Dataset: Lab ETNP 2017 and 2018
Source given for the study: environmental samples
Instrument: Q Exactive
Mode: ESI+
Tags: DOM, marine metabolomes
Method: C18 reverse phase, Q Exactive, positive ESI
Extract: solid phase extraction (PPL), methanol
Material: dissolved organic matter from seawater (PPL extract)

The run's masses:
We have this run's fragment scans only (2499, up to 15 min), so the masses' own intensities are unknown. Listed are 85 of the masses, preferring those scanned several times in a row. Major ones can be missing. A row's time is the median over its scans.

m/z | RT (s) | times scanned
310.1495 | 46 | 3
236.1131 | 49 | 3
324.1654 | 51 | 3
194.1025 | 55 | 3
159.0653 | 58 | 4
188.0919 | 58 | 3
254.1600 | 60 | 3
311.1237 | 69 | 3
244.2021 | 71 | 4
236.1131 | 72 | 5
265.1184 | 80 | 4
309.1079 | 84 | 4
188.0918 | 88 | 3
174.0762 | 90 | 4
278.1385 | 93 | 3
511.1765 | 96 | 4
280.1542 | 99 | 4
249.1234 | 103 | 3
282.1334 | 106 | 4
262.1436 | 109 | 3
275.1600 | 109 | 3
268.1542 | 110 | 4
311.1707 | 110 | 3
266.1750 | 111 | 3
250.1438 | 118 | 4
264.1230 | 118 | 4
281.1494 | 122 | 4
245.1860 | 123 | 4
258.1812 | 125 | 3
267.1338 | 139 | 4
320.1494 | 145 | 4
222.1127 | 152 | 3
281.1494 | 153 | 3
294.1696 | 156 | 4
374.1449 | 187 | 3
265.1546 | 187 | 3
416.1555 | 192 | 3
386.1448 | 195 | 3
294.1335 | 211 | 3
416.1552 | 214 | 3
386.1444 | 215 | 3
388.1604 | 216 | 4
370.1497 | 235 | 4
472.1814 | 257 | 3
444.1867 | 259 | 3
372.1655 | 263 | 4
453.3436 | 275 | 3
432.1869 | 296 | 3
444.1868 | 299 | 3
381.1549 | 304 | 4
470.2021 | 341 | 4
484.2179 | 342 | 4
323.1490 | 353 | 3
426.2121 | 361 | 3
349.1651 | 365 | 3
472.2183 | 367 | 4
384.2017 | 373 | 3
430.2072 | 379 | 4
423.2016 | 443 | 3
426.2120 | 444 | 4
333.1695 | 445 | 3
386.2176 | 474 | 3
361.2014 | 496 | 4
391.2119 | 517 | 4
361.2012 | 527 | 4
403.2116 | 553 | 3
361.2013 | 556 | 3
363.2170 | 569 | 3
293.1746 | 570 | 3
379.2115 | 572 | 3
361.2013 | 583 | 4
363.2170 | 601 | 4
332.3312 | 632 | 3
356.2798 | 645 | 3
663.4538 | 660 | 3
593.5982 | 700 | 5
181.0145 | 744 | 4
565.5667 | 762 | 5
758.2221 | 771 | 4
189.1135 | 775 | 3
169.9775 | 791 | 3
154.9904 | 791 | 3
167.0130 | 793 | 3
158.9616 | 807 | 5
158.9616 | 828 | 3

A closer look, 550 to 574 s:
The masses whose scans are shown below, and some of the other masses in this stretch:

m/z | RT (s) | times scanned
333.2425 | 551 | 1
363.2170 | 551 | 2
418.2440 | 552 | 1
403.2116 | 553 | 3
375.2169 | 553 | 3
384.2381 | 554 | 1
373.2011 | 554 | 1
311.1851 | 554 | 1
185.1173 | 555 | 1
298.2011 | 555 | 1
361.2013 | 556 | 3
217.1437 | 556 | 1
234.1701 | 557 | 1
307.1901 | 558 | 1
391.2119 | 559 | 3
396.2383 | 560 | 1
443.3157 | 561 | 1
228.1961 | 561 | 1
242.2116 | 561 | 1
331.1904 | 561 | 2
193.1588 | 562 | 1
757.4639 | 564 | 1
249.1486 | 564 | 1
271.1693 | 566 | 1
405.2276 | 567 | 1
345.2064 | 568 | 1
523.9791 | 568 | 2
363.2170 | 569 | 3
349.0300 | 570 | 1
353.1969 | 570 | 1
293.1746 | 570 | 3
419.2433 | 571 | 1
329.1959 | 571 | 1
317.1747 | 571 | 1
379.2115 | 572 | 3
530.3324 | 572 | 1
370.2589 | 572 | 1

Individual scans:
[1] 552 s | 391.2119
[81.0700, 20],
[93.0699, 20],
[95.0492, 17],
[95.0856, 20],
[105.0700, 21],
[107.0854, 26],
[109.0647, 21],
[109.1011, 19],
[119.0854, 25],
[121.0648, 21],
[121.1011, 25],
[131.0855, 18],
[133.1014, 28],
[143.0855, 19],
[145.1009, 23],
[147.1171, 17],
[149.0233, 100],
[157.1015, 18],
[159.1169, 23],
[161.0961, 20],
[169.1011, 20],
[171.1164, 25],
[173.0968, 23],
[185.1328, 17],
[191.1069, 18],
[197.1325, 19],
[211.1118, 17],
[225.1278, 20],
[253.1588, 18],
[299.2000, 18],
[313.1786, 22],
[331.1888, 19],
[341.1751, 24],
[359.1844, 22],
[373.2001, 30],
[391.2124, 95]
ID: Composition C22H31O6+; not identified further.
Peaks: 81.0700 C6H9+; 93.0699 C7H9+; 95.0492 C6H7O+; 95.0856 C7H11+; 105.0700 C8H9+; 107.0854 C8H11+; 109.0647 C7H9O+; 109.1011 C8H13+; 119.0854 C9H11+; 121.0648 C8H9O+; 121.1011 C9H13+; 131.0855 C10H11+; 143.0855 C11H11+; 147.1171 C11H15+; 149.0233 C8H5O3+; 157.1015 C12H13+; 159.1169 C12H15+; 161.0961 C11H13O+; 169.1011 C13H13+; 171.1164 C13H15+; 173.0968 C12H13O+; 185.1328 C14H17+; 191.1069 C12H15O2+; 197.1325 C15H17+; 211.1118 C15H15O+; 225.1278 C16H17O+; 253.1588 C18H21O+; 299.2000 C20H27O2+ loss of C2H4O4; 313.1786 C20H25O3+ loss of C2H6O3; 341.1751 C21H25O4+; 359.1844 C21H27O5+ loss of CH4O; 373.2001 C22H29O5+ loss of H2O; 391.2124 C22H31O6+ (precursor)

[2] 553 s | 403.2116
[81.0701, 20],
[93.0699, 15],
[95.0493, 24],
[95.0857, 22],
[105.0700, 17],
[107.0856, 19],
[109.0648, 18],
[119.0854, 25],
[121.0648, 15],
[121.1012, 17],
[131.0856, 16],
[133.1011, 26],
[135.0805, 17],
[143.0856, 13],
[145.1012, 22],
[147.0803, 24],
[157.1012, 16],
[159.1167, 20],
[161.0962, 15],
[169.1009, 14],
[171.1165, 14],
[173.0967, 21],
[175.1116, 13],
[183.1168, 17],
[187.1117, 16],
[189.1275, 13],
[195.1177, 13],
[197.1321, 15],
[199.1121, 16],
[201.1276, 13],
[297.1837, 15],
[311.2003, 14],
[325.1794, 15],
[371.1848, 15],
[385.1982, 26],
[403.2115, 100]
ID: Ion C23H31O6+, likely [M+H]+ of C23H30O6; structure open.
Peaks: 81.0701 C6H9+; 93.0699 C7H9+; 95.0493 C6H7O+; 95.0857 C7H11+; 105.0700 C8H9+; 107.0856 C8H11+; 109.0648 C7H9O+; 119.0854 C9H11+; 121.0648 C8H9O+; 121.1012 C9H13+; 131.0856 C10H11+; 135.0805 C9H11O+; 143.0856 C11H11+; 147.0803 C10H11O+; 157.1012 C12H13+; 159.1167 C12H15+; 161.0962 C11H13O+; 169.1009 C13H13+; 171.1165 C13H15+; 173.0967 C12H13O+; 175.1116 C12H15O+; 183.1168 C14H15+; 187.1117 C13H15O+; 189.1275 C13H17O+; 195.1177 C15H15+; 197.1321 C15H17+; 199.1121 C14H15O+; 201.1276 C14H17O+; 297.1837 C20H25O2+; 311.2003 C21H27O2+ loss of C2H4O4; 325.1794 C21H25O3+ loss of C2H6O3; 371.1848 C22H27O5+ loss of CH4O; 403.2115 C23H31O6+ (precursor)

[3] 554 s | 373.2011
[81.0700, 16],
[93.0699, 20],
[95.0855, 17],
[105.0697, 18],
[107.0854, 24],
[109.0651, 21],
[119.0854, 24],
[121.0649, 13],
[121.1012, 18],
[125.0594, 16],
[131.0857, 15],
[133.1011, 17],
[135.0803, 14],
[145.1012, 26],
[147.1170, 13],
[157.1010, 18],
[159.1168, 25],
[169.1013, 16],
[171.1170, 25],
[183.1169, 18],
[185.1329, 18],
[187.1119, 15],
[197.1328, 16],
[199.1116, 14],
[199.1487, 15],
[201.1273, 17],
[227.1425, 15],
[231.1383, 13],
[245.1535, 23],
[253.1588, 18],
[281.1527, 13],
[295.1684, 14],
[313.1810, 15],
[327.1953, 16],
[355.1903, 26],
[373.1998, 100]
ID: Composition C22H29O5+; not identified further.
Peaks: 81.0700 C6H9+; 93.0699 C7H9+; 95.0855 C7H11+; 105.0697 C8H9+; 107.0854 C8H11+; 109.0651 C7H9O+; 119.0854 C9H11+; 121.0649 C8H9O+; 121.1012 C9H13+; 125.0594 C7H9O2+; 131.0857 C10H11+; 135.0803 C9H11O+; 147.1170 C11H15+; 157.1010 C12H13+; 159.1168 C12H15+; 169.1013 C13H13+; 171.1170 C13H15+; 183.1169 C14H15+; 185.1329 C14H17+; 187.1119 C13H15O+; 197.1328 C15H17+; 199.1116 C14H15O+; 199.1487 C15H19+; 201.1273 C14H17O+; 227.1425 C16H19O+; 231.1383 C15H19O2+; 245.1535 C16H21O2+; 253.1588 C18H21O+; 281.1527 C19H21O2+ loss of C3H8O3; 295.1684 C20H23O2+ loss of C2H6O3; 313.1810 C20H25O3+ loss of C2H4O2; 327.1953 C21H27O3+ loss of CH2O2; 355.1903 C22H27O4+ loss of H2O; 373.1998 C22H29O5+ (precursor)

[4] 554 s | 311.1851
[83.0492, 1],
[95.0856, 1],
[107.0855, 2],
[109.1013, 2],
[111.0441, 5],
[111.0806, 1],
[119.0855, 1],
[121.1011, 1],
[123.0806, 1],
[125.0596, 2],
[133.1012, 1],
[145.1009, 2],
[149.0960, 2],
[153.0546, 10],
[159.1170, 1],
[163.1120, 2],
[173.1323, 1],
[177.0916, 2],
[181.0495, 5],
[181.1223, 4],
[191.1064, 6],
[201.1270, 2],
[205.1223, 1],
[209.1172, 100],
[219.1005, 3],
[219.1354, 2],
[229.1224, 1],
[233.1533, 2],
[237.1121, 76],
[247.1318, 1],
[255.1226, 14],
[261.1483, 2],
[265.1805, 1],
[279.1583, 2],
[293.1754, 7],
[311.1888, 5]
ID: Ion C17H27O5+, likely [M+H]+ of C17H26O5; structure open.
Peaks: 111.0441 C6H7O2+; 153.0546 C8H9O3+; 181.0495 C9H9O4+; 191.1064 C12H15O2+; 209.1172 C12H17O3+; 237.1121 C13H17O4+ loss of C4H10O; 255.1226 C13H19O5+ loss of C4H8; 293.1754 C17H25O4+ loss of H2O; 311.1888 C17H27O5+ (precursor)

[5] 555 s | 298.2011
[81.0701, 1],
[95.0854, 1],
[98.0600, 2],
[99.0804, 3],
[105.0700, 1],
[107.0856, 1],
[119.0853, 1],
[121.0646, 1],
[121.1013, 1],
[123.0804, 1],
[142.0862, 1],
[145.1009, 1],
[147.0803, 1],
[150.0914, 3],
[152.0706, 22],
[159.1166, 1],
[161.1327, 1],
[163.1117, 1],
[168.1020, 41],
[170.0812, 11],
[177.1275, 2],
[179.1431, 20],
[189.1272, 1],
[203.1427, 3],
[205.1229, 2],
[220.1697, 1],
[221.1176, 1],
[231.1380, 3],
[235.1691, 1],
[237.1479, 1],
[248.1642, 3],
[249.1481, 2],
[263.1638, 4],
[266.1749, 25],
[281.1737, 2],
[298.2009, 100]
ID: Composition C16H28NO4+; not identified further.
Peaks: 98.0600 C5H8NO+; 99.0804 C6H11O+; 150.0914 C9H12NO+; 152.0706 C8H10NO2+; 168.1020 C9H14NO2+; 170.0812 C8H12NO3+; 179.1431 C12H19O+; 203.1427 C14H19O+; 231.1380 C15H19O2+; 248.1642 C15H22NO2+; 249.1481 C15H21O3+; 263.1638 C16H23O3+ loss of H2O + NH3; 266.1749 C15H24NO3+ loss of CH4O; 281.1737 C16H25O4+ loss of NH3; 298.2009 C16H28NO4+ (precursor)

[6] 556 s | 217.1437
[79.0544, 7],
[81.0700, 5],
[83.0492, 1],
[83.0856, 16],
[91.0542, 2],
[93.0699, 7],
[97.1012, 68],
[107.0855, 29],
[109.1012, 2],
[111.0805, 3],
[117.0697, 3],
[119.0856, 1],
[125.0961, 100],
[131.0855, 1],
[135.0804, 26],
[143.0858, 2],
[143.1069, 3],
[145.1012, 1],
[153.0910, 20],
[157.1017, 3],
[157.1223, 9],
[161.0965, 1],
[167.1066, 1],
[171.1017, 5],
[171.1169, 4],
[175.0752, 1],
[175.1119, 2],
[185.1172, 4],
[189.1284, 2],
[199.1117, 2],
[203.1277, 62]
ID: Likely Dimethyl azelate, COC(=O)CCCCCCCC(=O)OC (C11H20O4, [M+H]+). Class: Fatty Acyls.
Peaks: 79.0544 C6H7+; 81.0700 C6H9+; 83.0856 C6H11+; 93.0699 C7H9+; 97.1012 C7H13+; 107.0855 C8H11+; 125.0961 C8H13O+ loss of C3H8O3; 135.0804 C9H11O+; 153.0910 C9H13O2+; 157.1223 C9H17O2+ loss of C2H4O2; 171.1017 C9H15O3+ loss of C2H6O; 203.1277 C10H19O4+ loss of CH2
Structure candidates for C11H20O4 [M+H]+, most likely first: 0.71 Dimethyl azelate, COC(=O)CCCCCCCC(=O)OC; 0.04 10-Methoxy-10-oxodecanoic acid, COC(=O)CCCCCCCCC(=O)O; 0.25 other

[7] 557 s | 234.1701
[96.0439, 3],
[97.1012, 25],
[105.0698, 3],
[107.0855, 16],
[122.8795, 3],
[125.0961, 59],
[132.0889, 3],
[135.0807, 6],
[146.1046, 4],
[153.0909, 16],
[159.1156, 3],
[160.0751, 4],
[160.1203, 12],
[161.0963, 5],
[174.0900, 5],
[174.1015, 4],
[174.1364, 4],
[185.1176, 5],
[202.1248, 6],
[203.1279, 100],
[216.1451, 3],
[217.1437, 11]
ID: Elutes with scan 6, and the two masses fit one molecule, C11H20O4, as [M+H]+ there and [M+NH4]+ here. That would make the ion C11H24NO4+.
Peaks: 97.1012 C7H13+; 107.0855 C8H11+; 125.0961 C8H13O+; 135.0807 C9H11O+; 153.0909 C9H13O2+; 185.1176 C10H17O3+; 203.1279 C10H19O4+ loss of CH5N; 217.1437 C11H21O4+ loss of NH3
Structure candidates for C11H20O4 [M+NH4]+, most likely first: 0.51 Dimethyl azelate, COC(=O)CCCCCCCC(=O)OC; 0.06 10-Methoxy-10-oxodecanoic acid, COC(=O)CCCCCCCCC(=O)O; 0.43 other

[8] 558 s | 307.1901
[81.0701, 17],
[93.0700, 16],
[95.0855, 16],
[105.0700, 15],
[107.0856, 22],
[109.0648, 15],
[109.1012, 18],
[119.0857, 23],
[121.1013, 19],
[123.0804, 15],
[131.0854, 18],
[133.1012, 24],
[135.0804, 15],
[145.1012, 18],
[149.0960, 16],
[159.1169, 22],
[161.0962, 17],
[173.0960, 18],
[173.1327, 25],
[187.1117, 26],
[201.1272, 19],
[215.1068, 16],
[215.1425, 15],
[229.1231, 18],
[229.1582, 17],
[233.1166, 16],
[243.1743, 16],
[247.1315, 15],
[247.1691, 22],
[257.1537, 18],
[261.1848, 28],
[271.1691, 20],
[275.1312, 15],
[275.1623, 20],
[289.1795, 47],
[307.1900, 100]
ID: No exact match. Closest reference: Damsin, C=C1C(=O)OC2C1CCC(C)C1CCC(=O)C12C ([M+H]+ 249.1485), shifted by +58.0419 (+C3H6O). 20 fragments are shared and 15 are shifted. Formula C18H26O4, [M+H]+. The formula is firmer than the structure.
Peaks: 81.0701 C6H9+; 93.0700 C7H9+; 95.0855 C7H11+; 105.0700 C8H9+; 107.0856 C8H11+; 109.0648 C7H9O+; 119.0857 C9H11+; 121.1013 C9H13+; 123.0804 C8H11O+; 131.0854 C10H11+; 135.0804 C9H11O+; 149.0960 C10H13O+; 159.1169 C12H15+; 161.0962 C11H13O+; 173.0960 C12H13O+; 187.1117 C13H15O+; 201.1272 C14H17O+; 215.1425 C15H19O+ loss of C3H8O3; 229.1231 C15H17O2+; 229.1582 C16H21O+ loss of C2H6O3; 233.1166 C14H17O3+ loss of C4H10O; 243.1743 C17H23O+ loss of CH2O2 + H2O; 247.1691 C16H23O2+ loss of C2H4O2; 261.1848 C17H25O2+ loss of CH2O2; 271.1691 C18H23O2+ loss of 2 H2O; 289.1795 C18H25O3+ loss of H2O; 307.1900 C18H27O4+ (precursor)

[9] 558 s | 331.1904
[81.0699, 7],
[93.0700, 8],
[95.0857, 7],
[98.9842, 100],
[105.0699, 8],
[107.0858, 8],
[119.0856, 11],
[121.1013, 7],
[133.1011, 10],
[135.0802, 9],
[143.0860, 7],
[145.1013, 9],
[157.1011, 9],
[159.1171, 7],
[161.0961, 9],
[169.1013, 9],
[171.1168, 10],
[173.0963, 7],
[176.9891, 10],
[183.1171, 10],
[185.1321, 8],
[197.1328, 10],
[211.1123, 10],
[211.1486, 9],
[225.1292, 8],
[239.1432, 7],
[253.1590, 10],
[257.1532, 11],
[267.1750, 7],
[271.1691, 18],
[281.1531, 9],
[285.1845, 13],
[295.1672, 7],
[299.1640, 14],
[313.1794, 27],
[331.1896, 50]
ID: Composition C20H27O4+; not identified further.
Peaks: 81.0699 C6H9+; 93.0700 C7H9+; 95.0857 C7H11+; 105.0699 C8H9+; 107.0858 C8H11+; 119.0856 C9H11+; 121.1013 C9H13+; 135.0802 C9H11O+; 143.0860 C11H11+; 157.1011 C12H13+; 159.1171 C12H15+; 161.0961 C11H13O+; 169.1013 C13H13+; 171.1168 C13H15+; 173.0963 C12H13O+; 183.1171 C14H15+; 185.1321 C14H17+; 197.1328 C15H17+; 211.1123 C15H15O+; 211.1486 C16H19+; 239.1432 C17H19O+ loss of C3H8O3; 253.1590 C18H21O+ loss of C2H6O3; 257.1532 C17H21O2+ loss of C3H6O2; 267.1750 C19H23O+ loss of CH2O2 + H2O; 271.1691 C18H23O2+ loss of C2H4O2; 281.1531 C19H21O2+; 285.1845 C19H25O2+ loss of CH2O2; 299.1640 C19H23O3+ loss of CH4O; 313.1794 C20H25O3+ loss of H2O; 331.1896 C20H27O4+ (precursor)

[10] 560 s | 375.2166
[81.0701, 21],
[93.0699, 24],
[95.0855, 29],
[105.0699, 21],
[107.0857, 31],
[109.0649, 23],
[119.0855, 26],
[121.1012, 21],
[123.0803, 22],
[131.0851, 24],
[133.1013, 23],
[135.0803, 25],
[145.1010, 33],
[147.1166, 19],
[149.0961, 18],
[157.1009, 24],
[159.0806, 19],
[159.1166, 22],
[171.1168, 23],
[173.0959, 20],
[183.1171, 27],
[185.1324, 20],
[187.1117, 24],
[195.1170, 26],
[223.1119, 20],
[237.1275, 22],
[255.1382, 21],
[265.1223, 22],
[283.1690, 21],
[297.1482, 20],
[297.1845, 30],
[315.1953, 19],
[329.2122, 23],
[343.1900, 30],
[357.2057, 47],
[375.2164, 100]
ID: Composition C22H31O5+; not identified further.
Peaks: 81.0701 C6H9+; 93.0699 C7H9+; 95.0855 C7H11+; 105.0699 C8H9+; 107.0857 C8H11+; 109.0649 C7H9O+; 119.0855 C9H11+; 121.1012 C9H13+; 123.0803 C8H11O+; 131.0851 C10H11+; 135.0803 C9H11O+; 147.1166 C11H15+; 149.0961 C10H13O+; 157.1009 C12H13+; 159.0806 C11H11O+; 159.1166 C12H15+; 171.1168 C13H15+; 173.0959 C12H13O+; 183.1171 C14H15+; 185.1324 C14H17+; 187.1117 C13H15O+; 195.1170 C15H15+; 255.1382 C17H19O2+; 283.1690 C19H23O2+ loss of C3H8O3; 297.1482 C19H21O3+; 297.1845 C20H25O2+ loss of C2H6O3; 315.1953 C20H27O3+ loss of C2H4O2; 329.2122 C21H29O3+ loss of CH2O2; 343.1900 C21H27O4+ loss of CH4O; 357.2057 C22H29O4+ loss of H2O; 375.2164 C22H31O5+ (precursor)

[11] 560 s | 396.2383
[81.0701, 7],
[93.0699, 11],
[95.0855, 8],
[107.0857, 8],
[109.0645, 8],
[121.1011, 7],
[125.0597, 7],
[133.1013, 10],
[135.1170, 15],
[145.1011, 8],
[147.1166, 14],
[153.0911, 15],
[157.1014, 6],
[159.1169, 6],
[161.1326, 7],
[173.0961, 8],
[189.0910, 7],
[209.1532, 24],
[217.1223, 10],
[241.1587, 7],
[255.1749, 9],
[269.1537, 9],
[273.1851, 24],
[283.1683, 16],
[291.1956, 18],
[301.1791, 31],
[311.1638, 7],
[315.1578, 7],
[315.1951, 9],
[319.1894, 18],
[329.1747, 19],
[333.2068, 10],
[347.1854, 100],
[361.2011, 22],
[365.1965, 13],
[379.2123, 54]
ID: Ion C21H34NO6+, likely [M+NH4]+ of C21H30O6; structure open.
Peaks: 81.0701 C6H9+; 93.0699 C7H9+; 95.0855 C7H11+; 107.0857 C8H11+; 109.0645 C7H9O+; 121.1011 C9H13+; 125.0597 C7H9O2+; 135.1170 C10H15+; 147.1166 C11H15+; 153.0911 C9H13O2+; 157.1014 C12H13+; 159.1169 C12H15+; 161.1326 C12H17+; 173.0961 C12H13O+; 189.0910 C12H13O2+; 209.1532 C13H21O2+; 217.1223 C14H17O2+; 255.1749 C18H23O+; 269.1537 C18H21O2+; 273.1851 C18H25O2+; 283.1683 C19H23O2+; 291.1956 C18H27O3+; 301.1791 C19H25O3+; 311.1638 C20H23O3+; 315.1578 C19H23O4+; 315.1951 C20H27O3+; 319.1894 C19H27O4+ loss of C2H7NO2; 329.1747 C20H25O4+; 333.2068 C20H29O4+ loss of CH5NO2; 347.1854 C20H27O5+; 361.2011 C21H29O5+ loss of H2O + NH3; 365.1965 C20H29O6+ loss of CH5N; 379.2123 C21H31O6+ loss of NH3

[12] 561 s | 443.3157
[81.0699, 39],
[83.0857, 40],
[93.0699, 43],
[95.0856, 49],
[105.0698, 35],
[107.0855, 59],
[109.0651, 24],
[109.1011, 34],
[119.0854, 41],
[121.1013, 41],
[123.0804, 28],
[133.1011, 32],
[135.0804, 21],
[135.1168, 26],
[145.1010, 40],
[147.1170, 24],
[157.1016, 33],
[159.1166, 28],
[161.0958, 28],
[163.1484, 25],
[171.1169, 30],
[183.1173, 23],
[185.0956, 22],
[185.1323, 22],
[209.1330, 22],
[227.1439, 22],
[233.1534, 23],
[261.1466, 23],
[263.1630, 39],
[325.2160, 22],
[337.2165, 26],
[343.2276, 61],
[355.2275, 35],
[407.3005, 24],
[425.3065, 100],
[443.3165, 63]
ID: Composition C28H43O4+; not identified further.
Peaks: 81.0699 C6H9+; 83.0857 C6H11+; 93.0699 C7H9+; 95.0856 C7H11+; 105.0698 C8H9+; 107.0855 C8H11+; 109.0651 C7H9O+; 109.1011 C8H13+; 119.0854 C9H11+; 121.1013 C9H13+; 123.0804 C8H11O+; 135.0804 C9H11O+; 135.1168 C10H15+; 147.1170 C11H15+; 157.1016 C12H13+; 159.1166 C12H15+; 161.0958 C11H13O+; 163.1484 C12H19+; 171.1169 C13H15+; 183.1173 C14H15+; 185.0956 C13H13O+; 185.1323 C14H17+; 209.1330 C16H17+; 227.1439 C16H19O+; 233.1534 C15H21O2+; 325.2160 C22H29O2+; 343.2276 C22H31O3+; 355.2275 C23H31O3+ loss of C5H12O; 425.3065 C28H41O3+ loss of H2O; 443.3165 C28H43O4+ (precursor)

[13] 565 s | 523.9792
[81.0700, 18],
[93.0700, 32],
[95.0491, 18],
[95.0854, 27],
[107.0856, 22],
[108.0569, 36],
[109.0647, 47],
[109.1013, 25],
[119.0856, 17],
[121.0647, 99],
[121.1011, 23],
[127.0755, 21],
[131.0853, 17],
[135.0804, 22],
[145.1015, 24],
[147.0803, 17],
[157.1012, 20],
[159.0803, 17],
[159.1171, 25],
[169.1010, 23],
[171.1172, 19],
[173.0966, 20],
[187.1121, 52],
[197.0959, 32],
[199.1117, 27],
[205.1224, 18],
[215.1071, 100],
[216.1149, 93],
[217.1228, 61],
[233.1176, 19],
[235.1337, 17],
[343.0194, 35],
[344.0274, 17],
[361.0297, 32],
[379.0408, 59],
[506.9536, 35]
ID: Formula candidates: C16H19BrN3O8S2+ 0.39. Neutral losses: NH3 to 506.9536. Fragments with one fitting formula: 171.1172 C13H15+, 169.1010 C13H13+, 159.1171 C12H15+, 157.1012 C12H13+, 135.0804 C9H11O+, 131.0853 C10H11+, 127.0755 C7H11O2+, 121.1011 C9H13+, 121.0647 C8H9O+, 119.0856 C9H11+, 109.1013 C8H13+, 109.0647 C7H9O+, 107.0856 C8H11+, 95.0854 C7H11+, 95.0491 C6H7O+, 93.0700 C7H9+, 81.0700 C6H9+.

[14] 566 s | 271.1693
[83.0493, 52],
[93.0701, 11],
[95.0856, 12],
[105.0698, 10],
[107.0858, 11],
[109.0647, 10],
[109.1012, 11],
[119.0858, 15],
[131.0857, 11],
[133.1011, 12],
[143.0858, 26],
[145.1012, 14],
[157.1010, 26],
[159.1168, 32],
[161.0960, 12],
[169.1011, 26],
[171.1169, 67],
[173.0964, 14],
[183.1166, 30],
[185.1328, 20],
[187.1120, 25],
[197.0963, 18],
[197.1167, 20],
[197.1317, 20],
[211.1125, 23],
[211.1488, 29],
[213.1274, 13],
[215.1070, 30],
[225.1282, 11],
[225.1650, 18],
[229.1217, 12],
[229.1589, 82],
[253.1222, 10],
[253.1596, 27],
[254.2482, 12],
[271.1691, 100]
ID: Composition C18H23O2+; not identified further.
Peaks: 83.0493 C5H7O+; 93.0701 C7H9+; 95.0856 C7H11+; 105.0698 C8H9+; 107.0858 C8H11+; 109.0647 C7H9O+; 109.1012 C8H13+; 119.0858 C9H11+; 131.0857 C10H11+; 143.0858 C11H11+; 157.1010 C12H13+; 159.1168 C12H15+; 161.0960 C11H13O+; 169.1011 C13H13+; 171.1169 C13H15+; 173.0964 C12H13O+ loss of C6H10O; 183.1166 C14H15+ loss of C4H8O2; 185.1328 C14H17+ loss of C4H6O2; 187.1120 C13H15O+ loss of C5H8O; 197.0963 C14H13O+ loss of C4H10O; 197.1317 C15H17+ loss of C3H6O2; 211.1125 C15H15O+ loss of C3H8O; 211.1488 C16H19+ loss of C2H4O2; 213.1274 C15H17O+ loss of C3H6O; 215.1070 C14H15O2+ loss of C4H8; 225.1282 C16H17O+ loss of C2H6O; 229.1217 C15H17O2+ loss of C3H6; 229.1589 C16H21O+ loss of C2H2O; 253.1596 C18H21O+ loss of H2O; 271.1691 C18H23O2+ (precursor)

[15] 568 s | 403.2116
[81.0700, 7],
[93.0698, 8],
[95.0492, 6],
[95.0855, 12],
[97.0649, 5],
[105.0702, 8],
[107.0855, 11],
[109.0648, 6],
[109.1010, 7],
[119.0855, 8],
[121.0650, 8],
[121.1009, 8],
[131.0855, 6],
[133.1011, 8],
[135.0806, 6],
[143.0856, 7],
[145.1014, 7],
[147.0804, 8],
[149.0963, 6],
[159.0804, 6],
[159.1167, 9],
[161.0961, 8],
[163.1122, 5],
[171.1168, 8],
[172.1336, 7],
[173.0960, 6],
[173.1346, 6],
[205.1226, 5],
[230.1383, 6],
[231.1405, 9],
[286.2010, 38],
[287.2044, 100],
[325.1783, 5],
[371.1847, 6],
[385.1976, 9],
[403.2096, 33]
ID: Ion formula probably C23H31O6+. Some main peaks are unassigned, so the spectrum may be mixed.

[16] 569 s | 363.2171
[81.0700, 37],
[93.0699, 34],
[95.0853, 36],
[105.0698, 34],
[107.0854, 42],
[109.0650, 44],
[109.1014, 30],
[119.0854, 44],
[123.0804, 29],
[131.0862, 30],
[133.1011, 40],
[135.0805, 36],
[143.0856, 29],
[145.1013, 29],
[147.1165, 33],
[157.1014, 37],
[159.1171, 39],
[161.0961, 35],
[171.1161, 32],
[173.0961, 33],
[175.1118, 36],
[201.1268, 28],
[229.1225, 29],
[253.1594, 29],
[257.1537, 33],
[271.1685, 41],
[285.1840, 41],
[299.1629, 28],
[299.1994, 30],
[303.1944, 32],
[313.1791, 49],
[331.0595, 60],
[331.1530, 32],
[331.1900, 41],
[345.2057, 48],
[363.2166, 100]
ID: Composition C21H31O5+; not identified further.
Peaks: 81.0700 C6H9+; 93.0699 C7H9+; 95.0853 C7H11+; 105.0698 C8H9+; 107.0854 C8H11+; 109.0650 C7H9O+; 109.1014 C8H13+; 119.0854 C9H11+; 123.0804 C8H11O+; 131.0862 C10H11+; 135.0805 C9H11O+; 143.0856 C11H11+; 147.1165 C11H15+; 157.1014 C12H13+; 159.1171 C12H15+; 161.0961 C11H13O+; 171.1161 C13H15+; 173.0961 C12H13O+; 175.1118 C12H15O+; 201.1268 C14H17O+; 229.1225 C15H17O2+; 253.1594 C18H21O+; 257.1537 C17H21O2+; 271.1685 C18H23O2+ loss of C3H8O3; 285.1840 C19H25O2+ loss of C2H6O3; 299.1629 C19H23O3+; 299.1994 C20H27O2+ loss of CH2O2 + H2O; 303.1944 C19H27O3+ loss of C2H4O2; 313.1791 C20H25O3+; 331.1900 C20H27O4+ loss of CH4O; 345.2057 C21H29O4+ loss of H2O; 363.2166 C21H31O5+ (precursor)

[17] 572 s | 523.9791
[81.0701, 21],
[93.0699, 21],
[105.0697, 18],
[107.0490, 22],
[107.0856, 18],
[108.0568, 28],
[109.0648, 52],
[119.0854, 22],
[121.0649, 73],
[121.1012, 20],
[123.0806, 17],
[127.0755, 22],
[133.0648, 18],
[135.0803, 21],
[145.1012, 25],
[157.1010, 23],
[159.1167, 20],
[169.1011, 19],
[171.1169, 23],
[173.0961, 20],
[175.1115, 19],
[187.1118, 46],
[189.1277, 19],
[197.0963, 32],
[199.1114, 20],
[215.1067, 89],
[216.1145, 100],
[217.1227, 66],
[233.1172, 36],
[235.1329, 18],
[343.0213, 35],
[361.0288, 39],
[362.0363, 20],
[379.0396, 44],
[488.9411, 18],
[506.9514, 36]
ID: Formula candidates: C16H19BrN3O8S2+ 0.10. Neutral losses: NH3 to 506.9514, H2O + NH3 to 488.9411. Fragments with one fitting formula: 171.1169 C13H15+, 169.1011 C13H13+, 159.1167 C12H15+, 157.1010 C12H13+, 135.0803 C9H11O+, 127.0755 C7H11O2+, 123.0806 C8H11O+, 121.1012 C9H13+, 121.0649 C8H9O+, 119.0854 C9H11+, 109.0648 C7H9O+, 107.0856 C8H11+, 107.0490 C7H7O+, 105.0697 C8H9+, 93.0699 C7H9+, 81.0701 C6H9+.

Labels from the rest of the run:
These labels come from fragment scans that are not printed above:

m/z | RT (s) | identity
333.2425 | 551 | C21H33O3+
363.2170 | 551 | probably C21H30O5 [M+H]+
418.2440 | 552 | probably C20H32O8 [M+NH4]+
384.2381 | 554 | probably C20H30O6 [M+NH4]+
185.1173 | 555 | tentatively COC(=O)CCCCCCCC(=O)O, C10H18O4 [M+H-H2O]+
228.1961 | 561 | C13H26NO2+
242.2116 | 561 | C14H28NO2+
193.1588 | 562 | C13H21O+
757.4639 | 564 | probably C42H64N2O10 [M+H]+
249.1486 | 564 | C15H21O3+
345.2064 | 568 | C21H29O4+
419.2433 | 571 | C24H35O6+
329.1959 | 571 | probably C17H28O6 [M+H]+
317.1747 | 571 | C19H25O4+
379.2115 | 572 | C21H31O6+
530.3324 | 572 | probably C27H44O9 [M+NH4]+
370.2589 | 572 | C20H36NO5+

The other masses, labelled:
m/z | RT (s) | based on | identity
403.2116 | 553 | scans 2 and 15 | probably C23H30O6 [M+H]+
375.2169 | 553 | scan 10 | C22H31O5+
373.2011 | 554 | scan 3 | C22H29O5+
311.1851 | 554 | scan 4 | probably C17H26O5 [M+H]+
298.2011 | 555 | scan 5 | C16H28NO4+
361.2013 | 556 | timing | probably [M+H-H2O]+ of the molecule that gives 396.2383 (C21H30O6)
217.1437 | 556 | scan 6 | likely Dimethyl azelate, C11H20O4 [M+H]+
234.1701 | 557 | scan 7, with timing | probably [M+NH4]+ of the molecule that gives 217.1437 (likely Dimethyl azelate)
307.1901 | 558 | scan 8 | probably C18H26O4 [M+H]+
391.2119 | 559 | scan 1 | C22H31O6+
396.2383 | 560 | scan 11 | probably C21H30O6 [M+NH4]+
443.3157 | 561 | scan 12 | C28H43O4+
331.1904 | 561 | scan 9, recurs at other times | C20H27O4+ (perhaps background, or a peak's tail)
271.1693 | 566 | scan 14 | C18H23O2+
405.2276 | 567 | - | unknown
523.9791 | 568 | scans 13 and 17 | unknown
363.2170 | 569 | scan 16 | C21H31O5+
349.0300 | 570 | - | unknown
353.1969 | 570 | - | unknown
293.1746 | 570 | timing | probably [M+H-2H2O]+ of the molecule that gives 329.1959 (C17H28O6)

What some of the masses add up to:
- At 556 s, 2 masses probably come from one molecule, likely Dimethyl azelate (C11H20O4): 217.1437 [M+H]+ and 234.1701 [M+NH4]+.
- At 560 s, 2 masses probably come from one molecule, C21H30O6: 396.2383 [M+NH4]+ and 361.2013 [M+H-H2O]+.
- At 571 s, 2 masses probably come from one molecule, C17H28O6: 329.1959 [M+H]+ and 293.1746 [M+H-2H2O]+.